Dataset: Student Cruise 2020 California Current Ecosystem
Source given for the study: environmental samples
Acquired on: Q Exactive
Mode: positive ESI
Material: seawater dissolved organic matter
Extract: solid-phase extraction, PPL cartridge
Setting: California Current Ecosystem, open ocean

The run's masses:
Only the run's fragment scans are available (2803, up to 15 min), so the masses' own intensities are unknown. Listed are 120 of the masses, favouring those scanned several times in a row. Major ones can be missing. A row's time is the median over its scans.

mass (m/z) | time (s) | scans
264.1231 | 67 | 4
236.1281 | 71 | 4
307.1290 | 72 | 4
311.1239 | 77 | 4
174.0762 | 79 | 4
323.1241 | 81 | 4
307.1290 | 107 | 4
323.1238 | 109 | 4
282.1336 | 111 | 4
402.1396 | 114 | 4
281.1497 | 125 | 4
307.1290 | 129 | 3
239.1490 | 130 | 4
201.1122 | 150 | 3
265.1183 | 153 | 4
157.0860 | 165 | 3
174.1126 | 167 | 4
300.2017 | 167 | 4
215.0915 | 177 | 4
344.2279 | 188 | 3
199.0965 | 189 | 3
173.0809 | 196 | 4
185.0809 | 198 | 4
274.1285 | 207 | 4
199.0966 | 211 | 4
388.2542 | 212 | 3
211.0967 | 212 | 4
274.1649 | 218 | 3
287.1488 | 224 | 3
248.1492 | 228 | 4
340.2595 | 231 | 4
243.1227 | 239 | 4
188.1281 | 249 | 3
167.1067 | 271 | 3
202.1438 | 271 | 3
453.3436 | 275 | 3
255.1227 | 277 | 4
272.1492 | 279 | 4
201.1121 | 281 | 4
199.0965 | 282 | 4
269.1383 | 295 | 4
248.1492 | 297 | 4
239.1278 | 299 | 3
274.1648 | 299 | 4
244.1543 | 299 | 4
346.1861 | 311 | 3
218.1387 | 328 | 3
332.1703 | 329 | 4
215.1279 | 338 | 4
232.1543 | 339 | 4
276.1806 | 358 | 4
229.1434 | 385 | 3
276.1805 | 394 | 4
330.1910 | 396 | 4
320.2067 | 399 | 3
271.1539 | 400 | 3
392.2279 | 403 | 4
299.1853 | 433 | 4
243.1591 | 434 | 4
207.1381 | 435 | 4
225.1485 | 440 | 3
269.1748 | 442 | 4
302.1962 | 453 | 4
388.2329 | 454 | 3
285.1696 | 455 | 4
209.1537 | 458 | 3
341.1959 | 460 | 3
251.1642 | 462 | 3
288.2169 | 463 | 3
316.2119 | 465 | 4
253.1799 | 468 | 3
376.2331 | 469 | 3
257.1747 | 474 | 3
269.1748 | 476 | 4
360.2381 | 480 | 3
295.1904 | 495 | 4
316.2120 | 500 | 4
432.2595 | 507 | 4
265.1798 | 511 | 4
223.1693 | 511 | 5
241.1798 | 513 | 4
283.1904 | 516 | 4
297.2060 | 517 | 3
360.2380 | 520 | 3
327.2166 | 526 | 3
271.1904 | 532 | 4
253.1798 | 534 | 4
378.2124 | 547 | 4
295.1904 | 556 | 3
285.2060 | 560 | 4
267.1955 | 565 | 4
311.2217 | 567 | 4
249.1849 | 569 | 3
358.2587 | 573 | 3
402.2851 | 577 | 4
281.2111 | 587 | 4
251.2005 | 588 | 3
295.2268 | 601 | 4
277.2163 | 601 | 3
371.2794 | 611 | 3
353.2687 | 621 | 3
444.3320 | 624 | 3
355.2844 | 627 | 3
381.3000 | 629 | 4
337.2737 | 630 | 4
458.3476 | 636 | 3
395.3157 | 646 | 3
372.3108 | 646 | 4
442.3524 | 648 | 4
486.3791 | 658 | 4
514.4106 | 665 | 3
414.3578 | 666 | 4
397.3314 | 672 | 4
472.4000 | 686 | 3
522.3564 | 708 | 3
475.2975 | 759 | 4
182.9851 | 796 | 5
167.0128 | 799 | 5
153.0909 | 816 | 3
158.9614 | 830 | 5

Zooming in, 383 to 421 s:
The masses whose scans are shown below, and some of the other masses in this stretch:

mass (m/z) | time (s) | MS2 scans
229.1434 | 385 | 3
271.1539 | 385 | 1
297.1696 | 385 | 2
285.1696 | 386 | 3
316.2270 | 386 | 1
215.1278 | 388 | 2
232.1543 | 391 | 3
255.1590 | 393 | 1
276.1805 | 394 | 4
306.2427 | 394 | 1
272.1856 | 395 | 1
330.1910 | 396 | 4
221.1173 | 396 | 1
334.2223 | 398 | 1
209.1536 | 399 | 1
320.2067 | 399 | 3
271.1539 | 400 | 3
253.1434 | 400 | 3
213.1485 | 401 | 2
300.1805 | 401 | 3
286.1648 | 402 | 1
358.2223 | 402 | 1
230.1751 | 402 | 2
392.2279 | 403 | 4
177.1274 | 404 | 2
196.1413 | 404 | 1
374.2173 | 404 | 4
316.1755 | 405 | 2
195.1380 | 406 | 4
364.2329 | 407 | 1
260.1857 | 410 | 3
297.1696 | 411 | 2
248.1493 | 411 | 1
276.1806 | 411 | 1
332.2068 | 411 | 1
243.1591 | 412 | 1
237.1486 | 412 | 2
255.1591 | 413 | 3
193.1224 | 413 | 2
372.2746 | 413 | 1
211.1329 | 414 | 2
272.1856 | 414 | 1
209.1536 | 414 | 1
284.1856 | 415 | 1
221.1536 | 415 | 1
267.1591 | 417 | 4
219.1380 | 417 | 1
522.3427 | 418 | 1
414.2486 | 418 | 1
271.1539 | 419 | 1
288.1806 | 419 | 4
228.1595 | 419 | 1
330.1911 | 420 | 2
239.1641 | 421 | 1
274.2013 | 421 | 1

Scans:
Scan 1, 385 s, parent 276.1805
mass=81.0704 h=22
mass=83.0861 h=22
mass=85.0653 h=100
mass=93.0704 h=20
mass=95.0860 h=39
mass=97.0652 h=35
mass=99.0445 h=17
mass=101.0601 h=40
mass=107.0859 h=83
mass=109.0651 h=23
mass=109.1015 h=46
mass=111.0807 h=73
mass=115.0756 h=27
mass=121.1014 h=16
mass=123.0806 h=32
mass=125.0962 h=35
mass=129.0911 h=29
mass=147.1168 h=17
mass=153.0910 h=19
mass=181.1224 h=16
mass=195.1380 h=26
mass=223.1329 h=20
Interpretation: Ion C13H26NO5+, likely [M+NH4]+ of C13H22O5; structure open. Confidence 0.88.
Annotated peaks:
m/z 81.0704 C6H9+
m/z 83.0861 C6H11+
m/z 85.0653 C5H9O+
m/z 93.0704 C7H9+
m/z 95.0860 C7H11+
m/z 97.0652 C6H9O+
m/z 99.0445 C5H7O2+
m/z 101.0601 C5H9O2+
m/z 107.0859 C8H11+
m/z 109.0651 C7H9O+
m/z 109.1015 C8H13+
m/z 111.0807 C7H11O+
m/z 115.0756 C6H11O2+
m/z 129.0911 C7H13O2+
m/z 181.1224 C11H17O2+
m/z 195.1380 C12H19O2+
m/z 223.1329 C13H19O3+

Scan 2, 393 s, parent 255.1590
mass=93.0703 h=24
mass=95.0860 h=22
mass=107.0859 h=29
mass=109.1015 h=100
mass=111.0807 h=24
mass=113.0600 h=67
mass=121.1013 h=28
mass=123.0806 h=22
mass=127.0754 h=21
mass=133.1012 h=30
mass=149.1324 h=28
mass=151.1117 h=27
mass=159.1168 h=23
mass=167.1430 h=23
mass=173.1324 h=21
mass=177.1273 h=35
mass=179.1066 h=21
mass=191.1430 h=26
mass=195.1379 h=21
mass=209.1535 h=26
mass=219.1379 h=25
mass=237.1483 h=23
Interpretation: Ion C14H23O4+, likely [M+H]+ of C14H22O4; structure open. Confidence 0.85.
Annotated peaks:
m/z 93.0703 C7H9+
m/z 95.0860 C7H11+
m/z 107.0859 C8H11+
m/z 109.1015 C8H13+
m/z 111.0807 C7H11O+
m/z 113.0600 C6H9O2+
m/z 127.0754 C7H11O2+
m/z 149.1324 C11H17+
m/z 151.1117 C10H15O+
m/z 159.1168 C12H15+
m/z 167.1430 C11H19O+
m/z 173.1324 C13H17+
m/z 177.1273 C12H17O+
m/z 179.1066 C11H15O2+
m/z 191.1430 C13H19O+
m/z 195.1379 C12H19O2+
m/z 209.1535 C13H21O2+
m/z 219.1379 C14H19O2+
m/z 237.1483 C14H21O3+
Chance of each structure for C14H22O4 [M+H]+:
CC1CCC2C(C)OC3OC4(C)CCC1C32OO4 (0.11)
none of these (0.89)

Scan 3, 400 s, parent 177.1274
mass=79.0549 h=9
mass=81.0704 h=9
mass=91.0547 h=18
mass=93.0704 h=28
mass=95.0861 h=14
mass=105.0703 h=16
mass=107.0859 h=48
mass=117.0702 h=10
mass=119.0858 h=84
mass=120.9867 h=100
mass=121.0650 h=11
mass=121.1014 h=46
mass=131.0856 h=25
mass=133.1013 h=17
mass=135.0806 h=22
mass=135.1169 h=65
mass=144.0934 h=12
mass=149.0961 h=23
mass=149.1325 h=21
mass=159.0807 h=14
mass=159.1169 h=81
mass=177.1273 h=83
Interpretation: Composition C12H17O+; not identified further. Confidence 1.00.
Annotated peaks:
m/z 79.0549 C6H7+
m/z 81.0704 C6H9+
m/z 91.0547 C7H7+
m/z 93.0704 C7H9+
m/z 95.0861 C7H11+
m/z 105.0703 C8H9+
m/z 107.0859 C8H11+
m/z 117.0702 C9H9+
m/z 119.0858 C9H11+
m/z 121.0650 C8H9O+
m/z 131.0856 C10H11+
m/z 135.0806 C9H11O+
m/z 144.0934 C11H12+•
m/z 149.0961 C10H13O+
m/z 149.1325 C11H17+
m/z 159.1169 C12H15+
m/z 177.1273 precursor

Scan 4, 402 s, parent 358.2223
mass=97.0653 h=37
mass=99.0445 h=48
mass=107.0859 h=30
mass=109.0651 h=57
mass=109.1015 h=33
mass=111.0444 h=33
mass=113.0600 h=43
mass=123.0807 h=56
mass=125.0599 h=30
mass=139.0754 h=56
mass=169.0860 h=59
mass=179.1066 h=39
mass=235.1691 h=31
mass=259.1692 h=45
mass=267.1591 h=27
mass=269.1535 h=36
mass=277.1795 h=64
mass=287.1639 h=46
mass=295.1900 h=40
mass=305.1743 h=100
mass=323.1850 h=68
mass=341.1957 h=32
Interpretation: Ion C18H32NO6+, likely [M+NH4]+ of C18H28O6; structure open. Confidence 0.97.
Annotated peaks:
m/z 97.0653 C6H9O+
m/z 99.0445 C5H7O2+
m/z 107.0859 C8H11+
m/z 109.0651 C7H9O+
m/z 109.1015 C8H13+
m/z 111.0444 C6H7O2+
m/z 113.0600 C6H9O2+
m/z 125.0599 C7H9O2+
m/z 169.0860 C9H13O3+
m/z 179.1066 C11H15O2+
m/z 235.1691 C15H23O2+
m/z 259.1692 C17H23O2+
m/z 267.1591 C15H23O4+
m/z 269.1535 C18H21O2+

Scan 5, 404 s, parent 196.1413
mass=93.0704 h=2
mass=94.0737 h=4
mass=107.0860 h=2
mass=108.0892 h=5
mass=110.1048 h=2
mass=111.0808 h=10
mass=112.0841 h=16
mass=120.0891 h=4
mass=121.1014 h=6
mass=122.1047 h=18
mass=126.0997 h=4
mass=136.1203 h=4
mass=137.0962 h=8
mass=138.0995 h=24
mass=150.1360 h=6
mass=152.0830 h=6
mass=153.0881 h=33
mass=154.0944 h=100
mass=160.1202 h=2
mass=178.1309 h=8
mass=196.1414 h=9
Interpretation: Composition C12H19O2+; not identified further. What was isolated is the M+1 isotope of that ion.

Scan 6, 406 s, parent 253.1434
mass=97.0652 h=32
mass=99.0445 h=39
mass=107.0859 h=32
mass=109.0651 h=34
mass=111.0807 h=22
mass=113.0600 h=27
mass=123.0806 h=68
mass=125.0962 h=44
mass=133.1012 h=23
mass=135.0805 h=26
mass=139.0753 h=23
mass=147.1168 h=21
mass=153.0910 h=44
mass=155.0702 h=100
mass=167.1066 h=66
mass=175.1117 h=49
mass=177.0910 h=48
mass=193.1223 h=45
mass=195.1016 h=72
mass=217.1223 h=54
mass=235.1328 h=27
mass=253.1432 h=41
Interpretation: Composition C14H21O4+; not identified further. Confidence 0.99.
Annotated peaks:
m/z 97.0652 C6H9O+
m/z 99.0445 C5H7O2+
m/z 107.0859 C8H11+
m/z 109.0651 C7H9O+
m/z 111.0807 C7H11O+
m/z 113.0600 C6H9O2+
m/z 135.0805 C9H11O+
m/z 153.0910 C9H13O2+
m/z 155.0702 C8H11O3+
m/z 167.1066 C10H15O2+
m/z 175.1117 C12H15O+
m/z 177.0910 C11H13O2+
m/z 193.1223 C12H17O2+
m/z 195.1016 C11H15O3+
m/z 217.1223 C14H17O2+
m/z 235.1328 C14H19O3+
m/z 253.1432 precursor

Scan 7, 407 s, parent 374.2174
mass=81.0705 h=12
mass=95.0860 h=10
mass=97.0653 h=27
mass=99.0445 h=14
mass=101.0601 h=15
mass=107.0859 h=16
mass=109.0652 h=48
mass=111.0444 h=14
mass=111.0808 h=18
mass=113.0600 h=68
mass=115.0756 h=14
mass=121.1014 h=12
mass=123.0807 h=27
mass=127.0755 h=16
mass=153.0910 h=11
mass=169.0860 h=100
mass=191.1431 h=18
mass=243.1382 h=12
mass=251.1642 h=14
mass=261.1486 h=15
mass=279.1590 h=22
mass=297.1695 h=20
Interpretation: Ion C18H32NO7+, likely [M+NH4]+ of C18H28O7; structure open. Confidence 0.79.
Annotated peaks:
m/z 81.0705 C6H9+
m/z 95.0860 C7H11+
m/z 97.0653 C6H9O+
m/z 99.0445 C5H7O2+
m/z 101.0601 C5H9O2+
m/z 107.0859 C8H11+
m/z 109.0652 C7H9O+
m/z 111.0444 C6H7O2+
m/z 111.0808 C7H11O+
m/z 113.0600 C6H9O2+
m/z 115.0756 C6H11O2+
m/z 127.0755 C7H11O2+
m/z 153.0910 C9H13O2+
m/z 169.0860 C9H13O3+
m/z 191.1431 C13H19O+
m/z 243.1382 C16H19O2+
m/z 251.1642 C15H23O3+
m/z 261.1486 C16H21O3+
m/z 279.1590 C16H23O4+

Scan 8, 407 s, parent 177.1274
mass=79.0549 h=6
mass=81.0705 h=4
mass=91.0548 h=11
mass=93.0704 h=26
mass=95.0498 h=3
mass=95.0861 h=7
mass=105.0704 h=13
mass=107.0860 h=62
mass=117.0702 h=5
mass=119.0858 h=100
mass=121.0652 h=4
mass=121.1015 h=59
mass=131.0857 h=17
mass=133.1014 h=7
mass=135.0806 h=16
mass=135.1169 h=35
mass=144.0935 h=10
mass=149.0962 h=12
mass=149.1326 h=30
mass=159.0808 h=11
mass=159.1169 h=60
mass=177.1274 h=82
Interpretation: Composition C12H17O+; not identified further. Confidence 1.00.
Annotated peaks:
m/z 79.0549 C6H7+
m/z 91.0548 C7H7+
m/z 93.0704 C7H9+
m/z 95.0861 C7H11+
m/z 105.0704 C8H9+
m/z 107.0860 C8H11+
m/z 117.0702 C9H9+
m/z 119.0858 C9H11+
m/z 131.0857 C10H11+
m/z 135.0806 C9H11O+
m/z 144.0935 C11H12+•
m/z 149.0962 C10H13O+
m/z 149.1326 C11H17+
m/z 159.1169 C12H15+
m/z 177.1274 precursor

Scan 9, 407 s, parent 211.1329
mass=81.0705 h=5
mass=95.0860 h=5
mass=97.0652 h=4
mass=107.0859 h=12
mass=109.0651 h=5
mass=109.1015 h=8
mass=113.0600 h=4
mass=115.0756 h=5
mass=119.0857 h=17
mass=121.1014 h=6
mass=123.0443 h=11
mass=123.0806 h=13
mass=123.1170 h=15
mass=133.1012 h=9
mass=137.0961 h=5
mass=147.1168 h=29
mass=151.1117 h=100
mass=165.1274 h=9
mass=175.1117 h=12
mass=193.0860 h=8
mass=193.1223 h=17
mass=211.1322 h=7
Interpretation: Composition C12H19O3+; not identified further. Confidence 1.00.
Annotated peaks:
m/z 81.0705 C6H9+
m/z 95.0860 C7H11+
m/z 97.0652 C6H9O+
m/z 107.0859 C8H11+
m/z 109.0651 C7H9O+
m/z 109.1015 C8H13+
m/z 115.0756 C6H11O2+
m/z 119.0857 C9H11+
m/z 123.0443 C7H7O2+
m/z 151.1117 C10H15O+
m/z 165.1274 C11H17O+
m/z 175.1117 C12H15O+
m/z 193.1223 C12H17O2+
m/z 211.1322 precursor

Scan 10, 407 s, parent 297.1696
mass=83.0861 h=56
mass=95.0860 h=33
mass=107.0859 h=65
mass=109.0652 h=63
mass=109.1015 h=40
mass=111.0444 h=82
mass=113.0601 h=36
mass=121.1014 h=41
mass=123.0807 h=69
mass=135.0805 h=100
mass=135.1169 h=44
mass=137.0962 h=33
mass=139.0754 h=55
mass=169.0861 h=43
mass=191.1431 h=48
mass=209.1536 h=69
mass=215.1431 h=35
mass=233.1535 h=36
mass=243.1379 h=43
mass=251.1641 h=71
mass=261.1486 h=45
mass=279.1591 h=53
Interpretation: Composition C16H25O5+; not identified further. Confidence 0.99.
Annotated peaks:
m/z 83.0861 C6H11+
m/z 95.0860 C7H11+
m/z 107.0859 C8H11+
m/z 109.0652 C7H9O+
m/z 109.1015 C8H13+
m/z 111.0444 C6H7O2+
m/z 113.0601 C6H9O2+
m/z 135.0805 C9H11O+
m/z 169.0861 C9H13O3+
m/z 191.1431 C13H19O+
m/z 209.1536 C13H21O2+
m/z 215.1431 C15H19O+
m/z 233.1535 C15H21O2+
m/z 243.1379 C16H19O2+
m/z 251.1641 C15H23O3+
m/z 261.1486 C16H21O3+
m/z 279.1591 C16H23O4+

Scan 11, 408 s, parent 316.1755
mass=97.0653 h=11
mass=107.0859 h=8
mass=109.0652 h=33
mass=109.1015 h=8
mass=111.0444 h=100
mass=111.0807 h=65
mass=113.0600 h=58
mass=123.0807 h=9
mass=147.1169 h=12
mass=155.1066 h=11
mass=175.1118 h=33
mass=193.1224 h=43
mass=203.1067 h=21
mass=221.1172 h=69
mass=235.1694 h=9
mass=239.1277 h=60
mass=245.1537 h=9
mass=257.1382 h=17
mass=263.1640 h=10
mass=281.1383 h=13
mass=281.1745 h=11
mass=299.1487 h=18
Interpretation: Composition C15H26NO6+; not identified further. Confidence 1.00.
Annotated peaks:
m/z 97.0653 C6H9O+
m/z 107.0859 C8H11+
m/z 109.0652 C7H9O+
m/z 109.1015 C8H13+
m/z 111.0444 C6H7O2+
m/z 111.0807 C7H11O+
m/z 113.0600 C6H9O2+
m/z 155.1066 C9H15O2+
m/z 175.1118 C12H15O+
m/z 193.1224 C12H17O2+
m/z 203.1067 C13H15O2+
m/z 221.1172 C13H17O3+
m/z 239.1277 C13H19O4+
m/z 257.1382 C13H21O5+
m/z 281.1383 C15H21O5+

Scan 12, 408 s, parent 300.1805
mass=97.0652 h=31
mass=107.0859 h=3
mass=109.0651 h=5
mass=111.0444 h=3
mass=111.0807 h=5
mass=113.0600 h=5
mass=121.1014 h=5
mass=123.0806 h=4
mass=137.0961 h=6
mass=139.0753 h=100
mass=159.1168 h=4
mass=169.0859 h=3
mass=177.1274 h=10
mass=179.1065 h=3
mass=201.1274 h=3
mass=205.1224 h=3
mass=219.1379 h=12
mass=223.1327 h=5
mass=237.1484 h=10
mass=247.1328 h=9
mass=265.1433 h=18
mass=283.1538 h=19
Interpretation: Ion C15H26NO5+, likely [M+NH4]+ of C15H22O5; structure open. Confidence 0.99.
Annotated peaks:
m/z 97.0652 C6H9O+
m/z 109.0651 C7H9O+
m/z 111.0807 C7H11O+
m/z 113.0600 C6H9O2+
m/z 159.1168 C12H15+
m/z 177.1274 C12H17O+
m/z 219.1379 C14H19O2+
m/z 223.1327 C13H19O3+
m/z 237.1484 C14H21O3+
m/z 247.1328 C15H19O3+
m/z 265.1433 C15H21O4+
m/z 283.1538 C15H23O5+

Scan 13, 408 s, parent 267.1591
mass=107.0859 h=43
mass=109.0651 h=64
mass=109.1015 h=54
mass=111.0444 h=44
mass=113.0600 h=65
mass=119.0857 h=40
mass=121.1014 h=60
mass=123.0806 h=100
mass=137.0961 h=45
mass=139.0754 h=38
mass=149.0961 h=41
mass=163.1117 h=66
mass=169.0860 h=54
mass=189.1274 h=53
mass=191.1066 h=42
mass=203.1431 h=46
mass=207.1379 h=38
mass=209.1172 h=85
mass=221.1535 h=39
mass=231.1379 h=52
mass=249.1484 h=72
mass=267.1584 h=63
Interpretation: Composition C15H23O4+; not identified further. Confidence 1.00.
Annotated peaks:
m/z 107.0859 C8H11+
m/z 109.0651 C7H9O+
m/z 109.1015 C8H13+
m/z 111.0444 C6H7O2+
m/z 113.0600 C6H9O2+
m/z 119.0857 C9H11+
m/z 149.0961 C10H13O+
m/z 163.1117 C11H15O+
m/z 169.0860 C9H13O3+
m/z 189.1274 C13H17O+
m/z 191.1066 C12H15O2+
m/z 203.1431 C14H19O+
m/z 207.1379 C13H19O2+
m/z 209.1172 C12H17O3+
m/z 221.1535 C14H21O2+
m/z 231.1379 C15H19O2+
m/z 249.1484 C15H21O3+
m/z 267.1584 precursor

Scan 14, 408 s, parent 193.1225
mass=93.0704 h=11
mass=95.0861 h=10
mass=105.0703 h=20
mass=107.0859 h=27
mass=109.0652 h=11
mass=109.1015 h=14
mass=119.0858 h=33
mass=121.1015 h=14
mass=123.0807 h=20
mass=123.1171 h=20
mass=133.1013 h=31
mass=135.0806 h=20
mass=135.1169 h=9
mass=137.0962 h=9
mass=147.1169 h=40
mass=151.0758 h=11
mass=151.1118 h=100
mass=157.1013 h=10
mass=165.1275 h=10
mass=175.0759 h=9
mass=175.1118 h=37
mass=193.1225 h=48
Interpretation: Composition C12H17O2+; not identified further. Confidence 1.00.
Annotated peaks:
m/z 93.0704 C7H9+
m/z 95.0861 C7H11+
m/z 105.0703 C8H9+
m/z 107.0859 C8H11+
m/z 109.0652 C7H9O+
m/z 109.1015 C8H13+
m/z 119.0858 C9H11+
m/z 135.0806 C9H11O+
m/z 151.0758 C9H11O2+
m/z 151.1118 C10H15O+
m/z 157.1013 C12H13+
m/z 165.1275 C11H17O+
m/z 175.1118 C12H15O+
m/z 193.1225 precursor

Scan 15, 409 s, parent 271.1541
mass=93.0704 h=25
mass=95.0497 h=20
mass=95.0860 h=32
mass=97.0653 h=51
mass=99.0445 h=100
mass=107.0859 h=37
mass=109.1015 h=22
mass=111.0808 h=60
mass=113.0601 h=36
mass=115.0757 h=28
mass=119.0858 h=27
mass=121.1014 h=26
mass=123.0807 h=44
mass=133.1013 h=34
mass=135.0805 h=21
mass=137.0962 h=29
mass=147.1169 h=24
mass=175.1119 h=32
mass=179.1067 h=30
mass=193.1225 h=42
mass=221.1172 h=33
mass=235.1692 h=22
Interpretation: Ion C14H23O5+, likely [M+H]+ of C14H22O5; structure open. Confidence 0.75.
Annotated peaks:
m/z 93.0704 C7H9+
m/z 95.0497 C6H7O+
m/z 95.0860 C7H11+
m/z 97.0653 C6H9O+
m/z 99.0445 C5H7O2+
m/z 107.0859 C8H11+
m/z 109.1015 C8H13+
m/z 111.0808 C7H11O+
m/z 113.0601 C6H9O2+
m/z 115.0757 C6H11O2+
m/z 119.0858 C9H11+
m/z 135.0805 C9H11O+
m/z 175.1119 C12H15O+
m/z 179.1067 C11H15O2+
m/z 193.1225 C12H17O2+
m/z 221.1172 C13H17O3+

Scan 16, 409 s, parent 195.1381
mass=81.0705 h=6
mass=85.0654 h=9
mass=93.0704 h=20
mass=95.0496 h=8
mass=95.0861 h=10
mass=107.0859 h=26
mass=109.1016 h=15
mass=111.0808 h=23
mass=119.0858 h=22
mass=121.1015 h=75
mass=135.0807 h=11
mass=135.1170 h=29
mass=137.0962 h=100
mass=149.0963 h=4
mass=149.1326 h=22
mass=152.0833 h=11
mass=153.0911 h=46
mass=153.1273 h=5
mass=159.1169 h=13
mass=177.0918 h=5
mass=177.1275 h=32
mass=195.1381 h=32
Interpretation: Composition C12H19O2+; not identified further. Confidence 1.00.
Annotated peaks:
m/z 81.0705 C6H9+
m/z 85.0654 C5H9O+
m/z 93.0704 C7H9+
m/z 95.0496 C6H7O+
m/z 95.0861 C7H11+
m/z 107.0859 C8H11+
m/z 109.1016 C8H13+
m/z 111.0808 C7H11O+
m/z 119.0858 C9H11+
m/z 135.0807 C9H11O+
m/z 149.0963 C10H13O+
m/z 149.1326 C11H17+
m/z 152.0833 C9H12O2+•
m/z 153.0911 C9H13O2+
m/z 153.1273 C10H17O+
m/z 159.1169 C12H15+
m/z 177.1275 C12H17O+
m/z 195.1381 precursor

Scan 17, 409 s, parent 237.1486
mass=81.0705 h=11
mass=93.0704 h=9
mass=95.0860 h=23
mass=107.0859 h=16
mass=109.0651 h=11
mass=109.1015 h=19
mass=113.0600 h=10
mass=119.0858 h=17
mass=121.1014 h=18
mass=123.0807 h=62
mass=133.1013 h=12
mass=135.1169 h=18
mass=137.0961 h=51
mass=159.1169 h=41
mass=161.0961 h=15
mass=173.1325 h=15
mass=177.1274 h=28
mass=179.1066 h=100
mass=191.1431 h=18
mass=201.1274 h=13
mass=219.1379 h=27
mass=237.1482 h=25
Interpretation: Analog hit: Dihydroartemisinin | CC1CCC2C(C)C(O)OC3OC4(C)CCC1C32OO4 | [M+H-2H2O]+ | delta -12.0000 | -C. (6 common, 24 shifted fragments) Ion formula C14H21O3+. The scaffold is a hypothesis.
Annotated peaks:
m/z 81.0705 C6H9+
m/z 93.0704 C7H9+
m/z 95.0860 C7H11+
m/z 107.0859 C8H11+
m/z 109.0651 C7H9O+
m/z 109.1015 C8H13+
m/z 113.0600 C6H9O2+
m/z 119.0858 C9H11+
m/z 159.1169 C12H15+
m/z 161.0961 C11H13O+
m/z 173.1325 C13H17+
m/z 177.1274 C12H17O+
m/z 179.1066 C11H15O2+
m/z 191.1431 C13H19O+
m/z 201.1274 C14H17O+
m/z 219.1379 C14H19O2+
m/z 237.1482 precursor

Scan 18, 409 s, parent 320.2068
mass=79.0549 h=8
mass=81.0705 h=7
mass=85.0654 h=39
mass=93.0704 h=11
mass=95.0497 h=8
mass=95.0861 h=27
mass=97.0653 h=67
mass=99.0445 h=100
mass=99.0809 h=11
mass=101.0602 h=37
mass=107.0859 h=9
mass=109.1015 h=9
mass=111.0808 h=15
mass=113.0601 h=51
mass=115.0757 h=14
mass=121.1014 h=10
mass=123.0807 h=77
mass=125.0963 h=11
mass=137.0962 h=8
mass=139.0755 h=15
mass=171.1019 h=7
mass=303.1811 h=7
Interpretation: Composition C15H30NO6+; not identified further. Confidence 0.99.
Annotated peaks:
m/z 79.0549 C6H7+
m/z 81.0705 C6H9+
m/z 85.0654 C5H9O+
m/z 93.0704 C7H9+
m/z 95.0497 C6H7O+
m/z 95.0861 C7H11+
m/z 97.0653 C6H9O+
m/z 99.0445 C5H7O2+
m/z 99.0809 C6H11O+
m/z 101.0602 C5H9O2+
m/z 107.0859 C8H11+
m/z 109.1015 C8H13+
m/z 111.0808 C7H11O+
m/z 113.0601 C6H9O2+
m/z 115.0757 C6H11O2+
m/z 171.1019 C9H15O3+
m/z 303.1811 C15H27O6+

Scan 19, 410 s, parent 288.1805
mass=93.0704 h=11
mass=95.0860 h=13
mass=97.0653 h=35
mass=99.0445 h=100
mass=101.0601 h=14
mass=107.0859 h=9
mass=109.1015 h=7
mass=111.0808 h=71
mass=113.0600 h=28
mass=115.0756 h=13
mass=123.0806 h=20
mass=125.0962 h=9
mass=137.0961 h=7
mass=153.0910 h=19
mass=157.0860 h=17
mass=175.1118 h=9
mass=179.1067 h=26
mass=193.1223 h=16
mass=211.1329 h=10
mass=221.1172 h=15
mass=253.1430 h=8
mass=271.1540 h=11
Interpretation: Composition C14H26NO5+; not identified further. Confidence 0.96.
Annotated peaks:
m/z 93.0704 C7H9+
m/z 95.0860 C7H11+
m/z 97.0653 C6H9O+
m/z 99.0445 C5H7O2+
m/z 101.0601 C5H9O2+
m/z 107.0859 C8H11+
m/z 109.1015 C8H13+
m/z 111.0808 C7H11O+
m/z 113.0600 C6H9O2+
m/z 115.0756 C6H11O2+
m/z 153.0910 C9H13O2+
m/z 157.0860 C8H13O3+
m/z 175.1118 C12H15O+
m/z 179.1067 C11H15O2+
m/z 193.1223 C12H17O2+
m/z 211.1329 C12H19O3+
m/z 221.1172 C13H17O3+
m/z 271.1540 C14H23O5+

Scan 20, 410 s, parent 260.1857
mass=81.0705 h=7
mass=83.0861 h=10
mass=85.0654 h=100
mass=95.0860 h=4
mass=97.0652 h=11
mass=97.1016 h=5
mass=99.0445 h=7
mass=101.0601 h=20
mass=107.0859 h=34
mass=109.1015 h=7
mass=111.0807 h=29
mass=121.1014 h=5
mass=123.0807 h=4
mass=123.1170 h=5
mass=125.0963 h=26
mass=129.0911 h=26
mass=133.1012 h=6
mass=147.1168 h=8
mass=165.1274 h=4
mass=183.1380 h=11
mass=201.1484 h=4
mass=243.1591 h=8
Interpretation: Composition C13H26NO4+; not identified further. Confidence 1.00.
Annotated peaks:
m/z 81.0705 C6H9+
m/z 83.0861 C6H11+
m/z 85.0654 C5H9O+
m/z 95.0860 C7H11+
m/z 97.0652 C6H9O+
m/z 97.1016 C7H13+
m/z 99.0445 C5H7O2+
m/z 101.0601 C5H9O2+
m/z 107.0859 C8H11+
m/z 109.1015 C8H13+
m/z 111.0807 C7H11O+
m/z 129.0911 C7H13O2+
m/z 183.1380 C11H19O2+
m/z 243.1591 C13H23O4+

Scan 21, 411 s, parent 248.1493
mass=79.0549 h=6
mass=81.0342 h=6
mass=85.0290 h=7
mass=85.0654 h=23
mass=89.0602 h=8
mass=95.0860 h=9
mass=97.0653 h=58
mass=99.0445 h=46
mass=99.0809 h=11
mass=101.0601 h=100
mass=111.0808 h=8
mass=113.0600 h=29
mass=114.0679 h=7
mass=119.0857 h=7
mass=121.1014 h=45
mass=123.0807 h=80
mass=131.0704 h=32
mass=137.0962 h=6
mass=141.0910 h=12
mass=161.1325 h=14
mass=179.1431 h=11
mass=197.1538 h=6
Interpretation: Ion C11H22NO5+, likely [M+NH4]+ of C11H18O5; structure open. Confidence 0.85.
Annotated peaks:
m/z 79.0549 C6H7+
m/z 81.0342 C5H5O+
m/z 85.0290 C4H5O2+
m/z 85.0654 C5H9O+
m/z 89.0602 C4H9O2+
m/z 95.0860 C7H11+
m/z 97.0653 C6H9O+
m/z 99.0445 C5H7O2+
m/z 99.0809 C6H11O+
m/z 101.0601 C5H9O2+
m/z 111.0808 C7H11O+
m/z 113.0600 C6H9O2+
m/z 119.0857 C9H11+
m/z 131.0704 C6H11O3+
m/z 141.0910 C8H13O2+

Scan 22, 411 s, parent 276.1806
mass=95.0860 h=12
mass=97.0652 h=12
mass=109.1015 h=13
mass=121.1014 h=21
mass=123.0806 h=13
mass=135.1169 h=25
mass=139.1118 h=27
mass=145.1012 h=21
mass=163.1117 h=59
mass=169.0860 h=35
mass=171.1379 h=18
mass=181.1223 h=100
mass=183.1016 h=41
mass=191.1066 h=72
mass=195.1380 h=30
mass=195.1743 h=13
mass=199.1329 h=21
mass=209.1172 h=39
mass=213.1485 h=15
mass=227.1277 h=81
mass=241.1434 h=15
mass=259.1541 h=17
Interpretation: Ion C13H26NO5+, likely [M+NH4]+ of C13H22O5; structure open. Confidence 1.00.
Annotated peaks:
m/z 95.0860 C7H11+
m/z 97.0652 C6H9O+
m/z 109.1015 C8H13+
m/z 139.1118 C9H15O+
m/z 145.1012 C11H13+
m/z 163.1117 C11H15O+
m/z 171.1379 C10H19O2+
m/z 181.1223 C11H17O2+
m/z 183.1016 C10H15O3+
m/z 191.1066 C12H15O2+
m/z 195.1380 C12H19O2+
m/z 199.1329 C11H19O3+
m/z 209.1172 C12H17O3+
m/z 213.1485 C12H21O3+
m/z 227.1277 C12H19O4+
m/z 241.1434 C13H21O4+
m/z 259.1541 C13H23O5+

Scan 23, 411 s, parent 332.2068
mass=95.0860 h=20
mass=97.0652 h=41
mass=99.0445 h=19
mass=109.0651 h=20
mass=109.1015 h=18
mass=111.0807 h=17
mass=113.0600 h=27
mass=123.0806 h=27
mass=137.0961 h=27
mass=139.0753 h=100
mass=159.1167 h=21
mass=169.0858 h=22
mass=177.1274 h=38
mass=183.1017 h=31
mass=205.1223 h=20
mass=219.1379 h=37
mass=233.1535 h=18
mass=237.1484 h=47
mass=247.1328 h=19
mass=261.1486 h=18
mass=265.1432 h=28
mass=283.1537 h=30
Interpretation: Ion C16H30NO6+, likely [M+NH4]+ of C16H26O6; structure open. Confidence 0.98.
Annotated peaks:
m/z 95.0860 C7H11+
m/z 97.0652 C6H9O+
m/z 99.0445 C5H7O2+
m/z 109.0651 C7H9O+
m/z 109.1015 C8H13+
m/z 111.0807 C7H11O+
m/z 113.0600 C6H9O2+
m/z 159.1167 C12H15+
m/z 169.0858 C9H13O3+
m/z 177.1274 C12H17O+
m/z 183.1017 C10H15O3+
m/z 205.1223 C13H17O2+
m/z 219.1379 C14H19O2+
m/z 233.1535 C15H21O2+
m/z 237.1484 C14H21O3+
m/z 247.1328 C15H19O3+
m/z 261.1486 C16H21O3+

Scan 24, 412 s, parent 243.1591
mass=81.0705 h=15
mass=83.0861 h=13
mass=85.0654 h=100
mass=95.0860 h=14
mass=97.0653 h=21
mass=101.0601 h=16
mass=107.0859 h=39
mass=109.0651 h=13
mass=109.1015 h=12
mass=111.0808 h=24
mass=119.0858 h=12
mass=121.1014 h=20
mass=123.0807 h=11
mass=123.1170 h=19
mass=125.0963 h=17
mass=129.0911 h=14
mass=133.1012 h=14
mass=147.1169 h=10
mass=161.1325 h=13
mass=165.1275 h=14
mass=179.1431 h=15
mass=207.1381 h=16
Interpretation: Ion C13H23O4+, likely [M+H]+ of C13H22O4; structure open. Confidence 0.86.
Annotated peaks:
m/z 81.0705 C6H9+
m/z 83.0861 C6H11+
m/z 85.0654 C5H9O+
m/z 95.0860 C7H11+
m/z 97.0653 C6H9O+
m/z 101.0601 C5H9O2+
m/z 107.0859 C8H11+
m/z 109.0651 C7H9O+
m/z 109.1015 C8H13+
m/z 111.0808 C7H11O+
m/z 119.0858 C9H11+
m/z 129.0911 C7H13O2+
m/z 161.1325 C12H17+
m/z 165.1275 C11H17O+
m/z 179.1431 C12H19O+
m/z 207.1381 C13H19O2+

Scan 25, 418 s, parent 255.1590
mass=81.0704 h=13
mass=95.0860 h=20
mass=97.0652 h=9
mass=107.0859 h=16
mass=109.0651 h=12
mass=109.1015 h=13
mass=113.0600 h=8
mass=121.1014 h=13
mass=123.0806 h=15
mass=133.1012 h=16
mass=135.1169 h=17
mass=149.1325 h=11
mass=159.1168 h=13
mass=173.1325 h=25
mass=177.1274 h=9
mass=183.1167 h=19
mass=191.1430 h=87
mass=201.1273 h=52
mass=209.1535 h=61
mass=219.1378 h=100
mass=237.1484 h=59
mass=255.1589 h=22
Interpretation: Ion C14H23O4+, likely [M+H]+ of C14H22O4; structure open. Confidence 0.85.
Annotated peaks:
m/z 81.0704 C6H9+
m/z 95.0860 C7H11+
m/z 97.0652 C6H9O+
m/z 107.0859 C8H11+
m/z 109.0651 C7H9O+
m/z 109.1015 C8H13+
m/z 113.0600 C6H9O2+
m/z 149.1325 C11H17+
m/z 159.1168 C12H15+
m/z 173.1325 C13H17+
m/z 177.1274 C12H17O+
m/z 183.1167 C14H15+
m/z 191.1430 C13H19O+
m/z 201.1273 C14H17O+
m/z 209.1535 C13H21O2+
m/z 219.1378 C14H19O2+
m/z 237.1484 C14H21O3+
m/z 255.1589 precursor
Chance of each structure for C14H22O4 [M+H]+:
CC1CCC2C(C)OC3OC4(C)CCC1C32OO4 (0.11)
none of these (0.89)

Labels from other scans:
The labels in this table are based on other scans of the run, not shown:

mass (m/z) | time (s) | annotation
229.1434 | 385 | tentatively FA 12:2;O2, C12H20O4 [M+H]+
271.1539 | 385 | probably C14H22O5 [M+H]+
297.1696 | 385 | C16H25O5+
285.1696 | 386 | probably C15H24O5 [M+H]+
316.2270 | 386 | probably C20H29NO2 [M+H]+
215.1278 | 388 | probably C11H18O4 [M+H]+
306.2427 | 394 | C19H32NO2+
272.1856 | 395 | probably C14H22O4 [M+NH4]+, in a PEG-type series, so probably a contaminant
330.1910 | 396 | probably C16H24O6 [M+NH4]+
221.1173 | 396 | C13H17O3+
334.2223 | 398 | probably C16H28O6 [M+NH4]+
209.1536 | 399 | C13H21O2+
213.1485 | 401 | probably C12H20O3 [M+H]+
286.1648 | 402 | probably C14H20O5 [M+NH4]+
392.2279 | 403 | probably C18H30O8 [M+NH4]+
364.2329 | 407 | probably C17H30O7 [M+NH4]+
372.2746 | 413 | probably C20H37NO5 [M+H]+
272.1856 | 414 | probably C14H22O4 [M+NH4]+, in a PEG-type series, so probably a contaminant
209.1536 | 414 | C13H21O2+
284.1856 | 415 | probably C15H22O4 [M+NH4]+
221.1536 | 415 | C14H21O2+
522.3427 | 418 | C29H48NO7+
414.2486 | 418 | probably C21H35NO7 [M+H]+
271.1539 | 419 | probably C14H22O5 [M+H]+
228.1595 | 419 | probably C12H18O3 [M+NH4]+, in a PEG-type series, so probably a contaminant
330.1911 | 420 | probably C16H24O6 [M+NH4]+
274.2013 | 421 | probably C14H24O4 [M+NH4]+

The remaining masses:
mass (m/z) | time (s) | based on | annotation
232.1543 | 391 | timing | probably [M+NH4]+ of the molecule that gives 215.1278 (C11H18O4)
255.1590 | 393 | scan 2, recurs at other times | probably C14H22O4 [M+H]+ (perhaps background, or a peak's tail)
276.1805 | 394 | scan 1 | probably C13H22O5 [M+NH4]+
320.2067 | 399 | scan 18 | C15H30NO6+
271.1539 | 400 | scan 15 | probably C14H22O5 [M+H]+
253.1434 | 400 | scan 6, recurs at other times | C14H21O4+ (perhaps background, or a peak's tail)
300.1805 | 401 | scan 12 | probably C15H22O5 [M+NH4]+
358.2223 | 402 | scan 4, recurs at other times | probably C18H28O6 [M+NH4]+ (perhaps background, or a peak's tail)
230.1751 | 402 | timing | probably [M+NH4]+ of the molecule that gives 213.1485 (C12H20O3)
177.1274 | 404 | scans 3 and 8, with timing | probably [M+H-2H2O]+ of the molecule that gives 213.1485 (C12H20O3)
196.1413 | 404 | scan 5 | perhaps an isotope peak of C12H19O2+
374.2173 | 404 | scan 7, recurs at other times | probably C18H28O7 [M+NH4]+ (perhaps background, or a peak's tail)
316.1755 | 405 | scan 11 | C15H26NO6+
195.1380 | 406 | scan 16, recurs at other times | C12H19O2+ (perhaps background, or a peak's tail)
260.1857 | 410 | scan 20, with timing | probably [M+NH4]+ of the molecule that gives 243.1591 (C13H22O4)
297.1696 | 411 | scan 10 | C16H25O5+
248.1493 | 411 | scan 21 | probably C11H18O5 [M+NH4]+
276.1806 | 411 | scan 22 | probably C13H22O5 [M+NH4]+
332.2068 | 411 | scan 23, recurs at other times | probably C16H26O6 [M+NH4]+ (perhaps background, or a peak's tail)
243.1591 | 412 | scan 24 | probably C13H22O4 [M+H]+
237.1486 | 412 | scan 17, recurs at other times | C14H21O3+ (perhaps background, or a peak's tail)
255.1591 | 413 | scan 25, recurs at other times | probably C14H22O4 [M+H]+ (perhaps background, or a peak's tail)
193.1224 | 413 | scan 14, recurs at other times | C12H17O2+ (perhaps background, or a peak's tail)
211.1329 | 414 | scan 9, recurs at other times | C12H19O3+ (perhaps background, or a peak's tail)
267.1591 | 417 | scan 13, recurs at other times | C15H23O4+ (perhaps background, or a peak's tail)
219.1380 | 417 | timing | probably [M+H-2H2O]+ of the molecule that gives 272.1856 (C14H22O4), in a PEG-type series, so probably a contaminant
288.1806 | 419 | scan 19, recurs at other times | C14H26NO5+ (perhaps background, or a peak's tail)
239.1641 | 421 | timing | probably [M+H-H2O]+ of the molecule that gives 274.2013 (C14H24O4)

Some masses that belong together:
- At 388 s, 2 masses probably come from one molecule, C11H18O4: 215.1278 [M+H]+ and 232.1543 [M+NH4]+.
- At 401 s, 3 masses probably come from one molecule, C12H20O3: 213.1485 [M+H]+, 230.1751 [M+NH4]+ and 177.1274 [M+H-2H2O]+.
- At 412 s, 2 masses probably come from one molecule, C13H22O4: 243.1591 [M+H]+ and 260.1857 [M+NH4]+.
- At 414 s, 2 masses probably come from one molecule, C14H22O4, in a PEG-type series, so probably a contaminant: 272.1856 [M+NH4]+ and 219.1380 [M+H-2H2O]+.
- At 421 s, 2 masses probably come from one molecule, C14H24O4: 274.2013 [M+NH4]+ and 239.1641 [M+H-H2O]+.